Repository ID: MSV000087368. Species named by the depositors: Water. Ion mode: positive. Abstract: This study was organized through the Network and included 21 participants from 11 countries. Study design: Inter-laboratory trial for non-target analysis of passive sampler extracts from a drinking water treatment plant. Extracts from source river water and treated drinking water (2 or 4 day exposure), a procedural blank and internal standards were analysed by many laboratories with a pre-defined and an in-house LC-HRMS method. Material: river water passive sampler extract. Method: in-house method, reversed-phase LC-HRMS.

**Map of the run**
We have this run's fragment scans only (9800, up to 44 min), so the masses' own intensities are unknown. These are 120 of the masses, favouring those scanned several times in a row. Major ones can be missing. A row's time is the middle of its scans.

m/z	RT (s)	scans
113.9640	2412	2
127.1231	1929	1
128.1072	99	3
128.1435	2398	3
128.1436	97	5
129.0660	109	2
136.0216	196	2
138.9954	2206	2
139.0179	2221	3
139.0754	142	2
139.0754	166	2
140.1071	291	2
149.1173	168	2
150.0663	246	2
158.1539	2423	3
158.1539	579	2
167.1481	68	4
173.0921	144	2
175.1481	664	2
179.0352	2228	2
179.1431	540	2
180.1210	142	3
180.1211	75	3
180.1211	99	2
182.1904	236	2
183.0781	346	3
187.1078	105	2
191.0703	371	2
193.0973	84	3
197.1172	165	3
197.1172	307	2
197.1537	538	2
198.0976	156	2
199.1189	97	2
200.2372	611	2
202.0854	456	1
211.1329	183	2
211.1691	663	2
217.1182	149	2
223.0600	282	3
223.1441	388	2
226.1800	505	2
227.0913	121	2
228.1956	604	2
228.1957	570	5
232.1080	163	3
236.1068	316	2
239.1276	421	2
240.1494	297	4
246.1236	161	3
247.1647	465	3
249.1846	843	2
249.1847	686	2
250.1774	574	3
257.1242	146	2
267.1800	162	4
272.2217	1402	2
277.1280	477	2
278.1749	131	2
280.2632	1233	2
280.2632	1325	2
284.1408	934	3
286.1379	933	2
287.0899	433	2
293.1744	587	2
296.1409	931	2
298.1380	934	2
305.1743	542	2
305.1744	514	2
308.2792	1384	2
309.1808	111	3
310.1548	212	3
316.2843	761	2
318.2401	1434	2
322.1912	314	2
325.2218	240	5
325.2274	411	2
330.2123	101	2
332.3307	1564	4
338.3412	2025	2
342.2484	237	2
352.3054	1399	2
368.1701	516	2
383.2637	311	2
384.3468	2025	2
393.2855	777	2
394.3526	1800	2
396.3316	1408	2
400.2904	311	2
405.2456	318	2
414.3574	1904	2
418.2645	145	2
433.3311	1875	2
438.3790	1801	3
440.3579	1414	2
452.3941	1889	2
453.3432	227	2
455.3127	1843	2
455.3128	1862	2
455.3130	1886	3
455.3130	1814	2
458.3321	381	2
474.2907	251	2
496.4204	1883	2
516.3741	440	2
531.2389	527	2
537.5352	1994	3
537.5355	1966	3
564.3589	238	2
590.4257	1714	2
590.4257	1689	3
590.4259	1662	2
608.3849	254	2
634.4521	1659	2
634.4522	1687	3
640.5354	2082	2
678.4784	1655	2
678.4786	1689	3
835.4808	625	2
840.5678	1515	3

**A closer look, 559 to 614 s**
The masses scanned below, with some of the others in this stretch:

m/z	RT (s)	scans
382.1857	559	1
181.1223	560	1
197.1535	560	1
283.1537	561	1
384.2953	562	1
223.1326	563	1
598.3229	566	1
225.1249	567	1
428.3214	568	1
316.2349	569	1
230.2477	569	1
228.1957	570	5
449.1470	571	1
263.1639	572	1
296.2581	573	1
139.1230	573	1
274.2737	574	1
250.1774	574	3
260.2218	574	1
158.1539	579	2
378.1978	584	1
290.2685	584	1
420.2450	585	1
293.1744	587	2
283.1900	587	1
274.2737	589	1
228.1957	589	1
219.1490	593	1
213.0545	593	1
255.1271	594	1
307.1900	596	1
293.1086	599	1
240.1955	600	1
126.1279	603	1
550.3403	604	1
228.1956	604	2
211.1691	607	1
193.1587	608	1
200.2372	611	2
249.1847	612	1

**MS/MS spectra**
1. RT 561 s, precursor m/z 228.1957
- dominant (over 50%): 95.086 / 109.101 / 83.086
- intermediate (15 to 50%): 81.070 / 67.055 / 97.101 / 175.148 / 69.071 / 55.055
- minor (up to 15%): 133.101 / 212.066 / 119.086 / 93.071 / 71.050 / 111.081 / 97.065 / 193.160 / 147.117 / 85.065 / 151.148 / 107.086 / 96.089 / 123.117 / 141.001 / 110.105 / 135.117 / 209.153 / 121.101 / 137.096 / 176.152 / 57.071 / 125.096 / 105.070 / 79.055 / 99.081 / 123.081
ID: The ion is C13H26NO2+. Likely class: Fatty Acyls.
Peak assignments:
- 55.055: C4H7+
- 57.071: C4H9+
- 67.055: C5H7+
- 69.071: C5H9+
- 71.050: C4H7O+
- 81.070: C6H9+
- 83.086: C6H11+
- 85.065: C5H9O+
- 93.071: C7H9+
- 95.086: C7H11+
- 97.065: C6H9O+
- 97.101: C7H13+
- 105.070: C8H9+
- 107.086: C8H11+
- 109.101: C8H13+
- 111.081: C7H11O+
- 119.086: C9H11+
- 121.101: C9H13+
- 123.117: C9H15+
- 125.096: C8H13O+
- 133.101: C10H13+
- 135.117: C10H15+
- 147.117: C11H15+
- 151.148: C11H19+ (C2H7NO2 lost)
- 175.148: C13H19+ (2 H2O + NH3 lost)

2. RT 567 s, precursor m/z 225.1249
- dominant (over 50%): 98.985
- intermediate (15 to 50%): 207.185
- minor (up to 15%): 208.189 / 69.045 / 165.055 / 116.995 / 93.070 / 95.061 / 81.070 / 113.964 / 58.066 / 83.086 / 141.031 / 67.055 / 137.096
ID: Likely formula C9H21O4P ([M+H]+, ion C9H22O4P+). Likely class: Organic phosphoric acids and derivatives.
Peak assignments:
- 98.985: H4O4P+

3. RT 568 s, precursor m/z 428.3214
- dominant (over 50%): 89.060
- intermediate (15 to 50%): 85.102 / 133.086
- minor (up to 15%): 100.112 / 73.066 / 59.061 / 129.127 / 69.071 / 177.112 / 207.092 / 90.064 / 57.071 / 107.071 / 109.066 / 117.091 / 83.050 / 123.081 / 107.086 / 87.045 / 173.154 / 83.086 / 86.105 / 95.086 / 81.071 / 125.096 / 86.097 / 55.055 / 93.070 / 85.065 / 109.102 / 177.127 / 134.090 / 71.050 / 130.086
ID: Likely formula C20H42O8 ([M+NH4]+, ion C20H46NO8+). Likely class: Organooxygen compounds.
Ranked candidates for C20H42O8 [M+NH4]+:
- CCCCCCOCCOCCOCCOCCOCCOCCOCCO 0.47
- CCC(C)CCOCCOCCOCCOCCOCCOCCOCCO 0.12
- not listed 0.41
Peak assignments:
- 69.071: C5H9+
- 73.066: C4H9O+
- 85.102: C6H13+
- 89.060: C4H9O2+
- 129.127: C8H17O+
- 133.086: C6H13O3+
- 177.112: C8H17O4+

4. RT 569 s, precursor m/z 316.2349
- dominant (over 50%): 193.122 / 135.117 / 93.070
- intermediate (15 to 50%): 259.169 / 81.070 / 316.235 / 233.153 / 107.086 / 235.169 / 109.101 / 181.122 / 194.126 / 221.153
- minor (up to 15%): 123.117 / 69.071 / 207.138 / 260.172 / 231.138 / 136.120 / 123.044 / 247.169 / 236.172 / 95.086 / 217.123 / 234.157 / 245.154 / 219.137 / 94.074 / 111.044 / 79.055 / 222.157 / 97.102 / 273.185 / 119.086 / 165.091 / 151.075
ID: Likely formula C21H30O2 ([M+H]+, ion C21H31O2+). The selected precursor is its M+1 isotope peak.

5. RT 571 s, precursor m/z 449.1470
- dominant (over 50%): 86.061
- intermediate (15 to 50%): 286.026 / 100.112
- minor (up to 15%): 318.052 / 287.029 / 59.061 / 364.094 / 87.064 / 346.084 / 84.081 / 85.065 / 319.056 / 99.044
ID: Likely formula C22H25ClN2O6 ([M+H]+, ion C22H26ClN2O6+).
Ranked candidates for C22H25ClN2O6 [M+H]+:
- CCOC(=O)c1c(COCCNC(C)=O)nc(C)c(C(=O)OC)c1-c1ccccc1Cl (in silico) 0.20
- not listed 0.80
Peak assignments:
- 59.061: C2H7N2+
- 86.061: C4H8NO+
- 100.112: C6H14N+
- 286.026: C15H9ClNO3+
- 318.052: C16H13ClNO4+

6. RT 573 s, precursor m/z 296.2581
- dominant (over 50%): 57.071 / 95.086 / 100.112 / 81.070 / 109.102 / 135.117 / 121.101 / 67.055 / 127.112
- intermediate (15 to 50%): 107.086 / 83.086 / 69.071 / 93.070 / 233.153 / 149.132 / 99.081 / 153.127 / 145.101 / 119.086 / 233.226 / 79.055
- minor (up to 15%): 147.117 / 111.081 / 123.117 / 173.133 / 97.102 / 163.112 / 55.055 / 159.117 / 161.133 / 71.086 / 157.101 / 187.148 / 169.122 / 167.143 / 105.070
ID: The ion is C18H34NO2+.
Peak assignments:
- 55.055: C4H7+
- 57.071: C4H9+
- 67.055: C5H7+
- 69.071: C5H9+
- 71.086: C5H11+
- 79.055: C6H7+
- 81.070: C6H9+
- 83.086: C6H11+
- 93.070: C7H9+
- 95.086: C7H11+
- 97.102: C7H13+
- 99.081: C6H11O+
- 100.112: C6H14N+
- 105.070: C8H9+
- 107.086: C8H11+
- 109.102: C8H13+
- 111.081: C7H11O+
- 119.086: C9H11+
- 121.101: C9H13+
- 123.117: C9H15+
- 127.112: C8H15O+
- 135.117: C10H15+
- 145.101: C11H13+
- 147.117: C11H15+
- 149.132: C11H17+
- 153.127: C10H17O+
- 157.101: C12H13+
- 159.117: C12H15+
- 161.133: C12H17+
- 167.143: C11H19O+
- 169.122: C10H17O2+
- 233.226: C17H29+ (CH5NO2 lost)

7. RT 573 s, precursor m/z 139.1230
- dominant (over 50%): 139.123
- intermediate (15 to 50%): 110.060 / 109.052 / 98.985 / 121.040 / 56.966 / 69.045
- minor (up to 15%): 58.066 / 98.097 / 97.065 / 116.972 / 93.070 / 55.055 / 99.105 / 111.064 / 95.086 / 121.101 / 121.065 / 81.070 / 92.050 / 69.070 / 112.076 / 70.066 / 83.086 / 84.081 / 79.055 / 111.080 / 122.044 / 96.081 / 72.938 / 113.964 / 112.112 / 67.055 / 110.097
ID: Ion formula probably C8H15N2+. This spectrum alone may not be enough to confirm it.

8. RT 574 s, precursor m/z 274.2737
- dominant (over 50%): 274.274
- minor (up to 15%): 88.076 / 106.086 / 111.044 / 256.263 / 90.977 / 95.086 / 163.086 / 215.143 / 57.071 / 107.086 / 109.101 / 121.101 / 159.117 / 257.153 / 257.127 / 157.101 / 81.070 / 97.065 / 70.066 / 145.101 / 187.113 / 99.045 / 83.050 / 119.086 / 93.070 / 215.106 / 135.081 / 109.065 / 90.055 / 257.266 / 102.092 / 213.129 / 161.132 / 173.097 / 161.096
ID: The ion is C16H36NO2+.

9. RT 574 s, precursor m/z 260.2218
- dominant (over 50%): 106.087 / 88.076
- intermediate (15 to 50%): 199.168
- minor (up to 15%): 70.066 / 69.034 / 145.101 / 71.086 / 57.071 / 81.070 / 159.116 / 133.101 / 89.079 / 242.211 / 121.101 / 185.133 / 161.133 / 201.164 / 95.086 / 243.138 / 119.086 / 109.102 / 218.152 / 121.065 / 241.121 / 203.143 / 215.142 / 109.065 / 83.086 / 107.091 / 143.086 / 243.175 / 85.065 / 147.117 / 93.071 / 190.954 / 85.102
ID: [M+H]+ of C14H29NO3, probably N,N-bis(2-hydroxyethyl)decanamide, CCCCCCCCCC(=O)N(CCO)CCO. Likely class: Fatty Acyls.
Ranked candidates for C14H29NO3 [M+H]+:
- N,N-bis(2-hydroxyethyl)decanamide, CCCCCCCCCC(=O)N(CCO)CCO 0.75
- not listed 0.25
Peak assignments:
- 69.034: C4H5O+
- 70.066: C4H8N+
- 88.076: C4H10NO+
- 106.087: C4H12NO2+
- 199.168: C12H23O2+ (C2H7NO lost)

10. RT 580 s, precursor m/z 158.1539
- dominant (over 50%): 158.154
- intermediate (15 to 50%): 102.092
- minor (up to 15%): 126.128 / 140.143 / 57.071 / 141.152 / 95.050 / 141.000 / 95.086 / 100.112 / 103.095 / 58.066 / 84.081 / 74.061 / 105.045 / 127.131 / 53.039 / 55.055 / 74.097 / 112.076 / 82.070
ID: Likely formula C9H19NO ([M+H]+, ion C9H20NO+).
Peak assignments:
- 57.071: C4H9+
- 58.066: C3H8N+
- 74.061: C3H8NO+ (C6H12 lost)
- 84.081: C5H10N+ (C4H10O lost)
- 95.086: C7H11+
- 100.112: C6H14N+ (C3H6O lost)
- 102.092: C5H12NO+ (C4H8 lost)
- 126.128: C8H16N+ (CH4O lost)
- 140.143: C9H18N+ (H2O lost)
- 158.154: C9H20NO+ (precursor)

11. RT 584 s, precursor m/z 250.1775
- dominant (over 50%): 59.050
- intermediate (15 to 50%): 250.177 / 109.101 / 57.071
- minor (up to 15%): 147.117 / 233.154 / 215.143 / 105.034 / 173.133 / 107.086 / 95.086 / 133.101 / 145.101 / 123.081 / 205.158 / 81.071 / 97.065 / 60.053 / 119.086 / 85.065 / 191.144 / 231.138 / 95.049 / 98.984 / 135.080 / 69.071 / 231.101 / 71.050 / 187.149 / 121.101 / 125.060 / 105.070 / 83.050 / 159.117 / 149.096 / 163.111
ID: [M+Na]+ of C13H25NO2; a weak lead is 13-aminotridec-8-enoic acid, NCCCCC=CCCCCCCC(=O)O or something close to it. Likely class: Fatty Acyls. This ion alone may not settle the call.
Peak assignments:
- 59.050: C3H7O+
- 95.086: C7H11+
- 107.086: C8H11+
- 109.101: C8H13+
- 133.101: C10H13+
- 145.101: C11H13+
- 147.117: C11H15+
- 173.133: C13H17+
- 250.177: C13H25NNaO2+ (precursor)

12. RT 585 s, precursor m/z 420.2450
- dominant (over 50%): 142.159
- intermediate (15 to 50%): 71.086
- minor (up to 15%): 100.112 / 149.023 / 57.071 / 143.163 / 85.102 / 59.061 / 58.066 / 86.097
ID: Formula candidates: C28H35ClN+, score 0.13. By mass alone: 142.159 C9H20N+, 100.112 C6H14N+.

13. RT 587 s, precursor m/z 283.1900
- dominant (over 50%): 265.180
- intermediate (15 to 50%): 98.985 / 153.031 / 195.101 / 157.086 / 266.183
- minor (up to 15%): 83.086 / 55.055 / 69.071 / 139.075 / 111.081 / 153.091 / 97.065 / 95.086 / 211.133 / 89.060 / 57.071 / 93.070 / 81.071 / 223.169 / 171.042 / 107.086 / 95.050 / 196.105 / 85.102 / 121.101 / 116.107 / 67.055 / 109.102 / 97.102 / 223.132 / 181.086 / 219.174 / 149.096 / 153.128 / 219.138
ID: Likely formula C16H26O4 ([M+H]+, ion C16H27O4+).
Peak assignments:
- 55.055: C4H7+
- 57.071: C4H9+
- 69.071: C5H9+
- 83.086: C6H11+
- 93.070: C7H9+
- 95.086: C7H11+
- 97.065: C6H9O+
- 111.081: C7H11O+
- 139.075: C8H11O2+
- 153.091: C9H13O2+
- 157.086: C8H13O3+
- 195.101: C11H15O3+ (C5H12O lost)
- 211.133: C12H19O3+ (C4H8O lost)
- 265.180: C16H25O3+ (H2O lost)

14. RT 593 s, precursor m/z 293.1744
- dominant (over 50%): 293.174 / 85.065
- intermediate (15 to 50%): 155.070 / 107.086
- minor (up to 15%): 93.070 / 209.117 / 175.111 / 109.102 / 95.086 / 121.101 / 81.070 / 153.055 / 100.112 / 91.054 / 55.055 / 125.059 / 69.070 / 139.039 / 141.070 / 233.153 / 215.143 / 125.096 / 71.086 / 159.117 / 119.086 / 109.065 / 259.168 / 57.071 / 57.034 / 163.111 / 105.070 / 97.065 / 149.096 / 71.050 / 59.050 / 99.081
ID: The ion is C17H25O4+.
Peak assignments:
- 55.055: C4H7+
- 57.034: C3H5O+
- 57.071: C4H9+
- 59.050: C3H7O+
- 69.070: C5H9+
- 71.050: C4H7O+
- 71.086: C5H11+
- 81.070: C6H9+
- 85.065: C5H9O+
- 91.054: C7H7+
- 93.070: C7H9+
- 95.086: C7H11+
- 97.065: C6H9O+
- 99.081: C6H11O+
- 105.070: C8H9+
- 107.086: C8H11+
- 109.065: C7H9O+
- 109.102: C8H13+
- 119.086: C9H11+
- 121.101: C9H13+
- 125.059: C7H9O2+
- 125.096: C8H13O+
- 139.039: C7H7O3+
- 141.070: C11H9+
- 149.096: C10H13O+
- 153.055: C8H9O3+
- 155.070: C8H11O3+
- 159.117: C12H15+
- 163.111: C11H15O+
- 175.111: C12H15O+
- 209.117: C12H17O3+ (C5H8O lost)
- 215.143: C15H19O+ (C2H6O3 lost)
- 233.153: C15H21O2+ (C2H4O2 lost)
- 293.174: C17H25O4+ (precursor)

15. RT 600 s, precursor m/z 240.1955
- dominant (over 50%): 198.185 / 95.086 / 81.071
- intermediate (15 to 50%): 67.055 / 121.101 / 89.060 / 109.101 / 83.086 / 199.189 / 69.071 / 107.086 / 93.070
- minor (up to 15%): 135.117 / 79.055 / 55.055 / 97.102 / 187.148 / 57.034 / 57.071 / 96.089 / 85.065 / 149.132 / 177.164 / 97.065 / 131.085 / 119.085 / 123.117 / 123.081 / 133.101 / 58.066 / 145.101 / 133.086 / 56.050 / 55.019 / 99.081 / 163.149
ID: The ion is C14H26NO2+.
Peak assignments:
- 55.055: C4H7+
- 57.034: C3H5O+
- 57.071: C4H9+
- 67.055: C5H7+
- 69.071: C5H9+
- 79.055: C6H7+
- 81.071: C6H9+
- 83.086: C6H11+
- 85.065: C5H9O+
- 93.070: C7H9+
- 95.086: C7H11+
- 97.065: C6H9O+
- 97.102: C7H13+
- 107.086: C8H11+
- 109.101: C8H13+
- 121.101: C9H13+
- 131.085: C10H11+
- 135.117: C10H15+
- 149.132: C11H17+ (C3H9NO2 lost)
- 177.164: C13H21+ (CH5NO2 lost)
- 187.148: C14H19+ (2 H2O + NH3 lost)
- 198.185: C12H24NO+ (C2H2O lost)

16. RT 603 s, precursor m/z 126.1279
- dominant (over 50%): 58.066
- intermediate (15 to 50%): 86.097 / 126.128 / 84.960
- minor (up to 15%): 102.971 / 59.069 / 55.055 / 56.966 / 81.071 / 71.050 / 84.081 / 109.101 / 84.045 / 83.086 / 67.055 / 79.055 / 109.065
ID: The ion is C8H16N+. May be an in-source fragment.
Peak assignments:
- 58.066: C3H8N+ (C5H8 lost)
- 86.097: C5H12N+ (C3H4 lost)
- 126.128: C8H16N+ (precursor)

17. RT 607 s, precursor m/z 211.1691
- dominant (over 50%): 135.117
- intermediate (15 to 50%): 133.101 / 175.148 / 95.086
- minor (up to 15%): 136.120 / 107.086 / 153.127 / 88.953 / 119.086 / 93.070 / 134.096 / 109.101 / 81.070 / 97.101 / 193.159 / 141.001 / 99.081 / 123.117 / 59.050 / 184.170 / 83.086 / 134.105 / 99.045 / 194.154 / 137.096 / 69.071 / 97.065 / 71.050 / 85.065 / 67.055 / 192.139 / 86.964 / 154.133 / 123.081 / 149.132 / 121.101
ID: Likely formula C13H22O2 ([M+H]+, ion C13H23O2+).
Peak assignments:
- 81.070: C6H9+
- 93.070: C7H9+
- 95.086: C7H11+
- 97.101: C7H13+
- 107.086: C8H11+
- 109.101: C8H13+
- 133.101: C10H13+
- 135.117: C10H15+ (C3H8O2 lost)
- 153.127: C10H17O+ (C3H6O lost)
- 175.148: C13H19+ (2 H2O lost)

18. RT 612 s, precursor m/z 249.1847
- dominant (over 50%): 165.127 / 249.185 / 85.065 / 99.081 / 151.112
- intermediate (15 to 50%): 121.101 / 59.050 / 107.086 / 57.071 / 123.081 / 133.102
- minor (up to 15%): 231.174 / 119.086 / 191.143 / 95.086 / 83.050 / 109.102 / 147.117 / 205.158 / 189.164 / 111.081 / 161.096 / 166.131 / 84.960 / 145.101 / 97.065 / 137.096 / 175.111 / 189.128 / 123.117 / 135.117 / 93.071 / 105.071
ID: The ion is C16H25O2+.
Peak assignments:
- 57.071: C4H9+
- 59.050: C3H7O+
- 83.050: C5H7O+
- 85.065: C5H9O+
- 93.071: C7H9+
- 95.086: C7H11+
- 97.065: C6H9O+
- 99.081: C6H11O+
- 105.071: C8H9+
- 107.086: C8H11+
- 109.102: C8H13+
- 111.081: C7H11O+
- 119.086: C9H11+
- 121.101: C9H13+
- 123.081: C8H11O+
- 123.117: C9H15+
- 133.102: C10H13+
- 135.117: C10H15+
- 137.096: C9H13O+
- 145.101: C11H13+
- 147.117: C11H15+
- 151.112: C10H15O+ (C6H10O lost)
- 161.096: C11H13O+ (C5H12O lost)
- 165.127: C11H17O+ (C5H8O lost)
- 175.111: C12H15O+ (C4H10O lost)
- 189.128: C13H17O+ (C3H8O lost)
- 189.164: C14H21+ (C2H4O2 lost)
- 191.143: C13H19O+ (C3H6O lost)
- 205.158: C14H21O+ (C2H4O lost)
- 231.174: C16H23O+ (H2O lost)
- 249.185: C16H25O2+ (precursor)

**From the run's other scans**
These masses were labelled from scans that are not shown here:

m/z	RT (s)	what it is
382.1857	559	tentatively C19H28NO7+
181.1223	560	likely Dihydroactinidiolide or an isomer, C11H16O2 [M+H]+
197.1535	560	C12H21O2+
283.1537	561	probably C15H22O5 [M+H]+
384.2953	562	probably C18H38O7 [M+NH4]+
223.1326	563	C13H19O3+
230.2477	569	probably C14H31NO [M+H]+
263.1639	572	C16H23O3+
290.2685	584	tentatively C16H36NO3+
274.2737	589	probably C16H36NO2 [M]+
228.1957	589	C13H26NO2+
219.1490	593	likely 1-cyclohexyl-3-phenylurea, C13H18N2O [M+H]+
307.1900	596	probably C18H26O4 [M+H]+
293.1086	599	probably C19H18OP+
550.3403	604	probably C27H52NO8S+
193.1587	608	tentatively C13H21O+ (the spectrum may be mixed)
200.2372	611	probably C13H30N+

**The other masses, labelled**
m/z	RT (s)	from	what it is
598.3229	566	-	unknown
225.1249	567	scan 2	probably C9H21O4P [M+H]+
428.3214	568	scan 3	probably C20H42O8 [M+NH4]+
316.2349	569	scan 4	perhaps an isotope peak of C21H31O2+
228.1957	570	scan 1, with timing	probably [M+H]+ of the molecule that gives 250.1774 (tentatively 13-aminotridec-8-enoic acid or an isomer)
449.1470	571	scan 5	probably C22H25ClN2O6 [M+H]+
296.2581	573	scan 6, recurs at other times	C18H34NO2+ (perhaps background, or a peak's tail)
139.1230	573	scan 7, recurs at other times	tentatively C8H15N2+ (perhaps background, or a peak's tail)
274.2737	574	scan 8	probably C16H36NO2+
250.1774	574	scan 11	tentatively 13-aminotridec-8-enoic acid or an isomer, C13H25NO2 [M+Na]+
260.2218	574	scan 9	likely N,N-bis(2-hydroxyethyl)decanamide, C14H29NO3 [M+H]+, usually a lab contaminant
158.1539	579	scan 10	probably C9H19NO [M+H]+
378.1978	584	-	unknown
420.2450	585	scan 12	unknown
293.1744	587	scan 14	C17H25O4+
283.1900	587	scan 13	probably C16H26O4 [M+H]+
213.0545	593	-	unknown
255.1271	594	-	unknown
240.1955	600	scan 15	C14H26NO2+
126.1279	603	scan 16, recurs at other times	probably C8H16N+ (perhaps background, or a peak's tail)
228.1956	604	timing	probably [M+NH4]+ of the molecule that gives 211.1691 (C13H22O2)
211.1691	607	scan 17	probably C13H22O2 [M+H]+
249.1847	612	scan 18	C16H25O2+

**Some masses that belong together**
- At 574 s, 2 masses probably come from one molecule, tentatively 13-aminotridec-8-enoic acid or an isomer (C13H25NO2): 250.1774 [M+Na]+ and 228.1957 [M+H]+.
- At 607 s, 2 masses probably come from one molecule, C13H22O2: 211.1691 [M+H]+ and 228.1956 [M+NH4]+.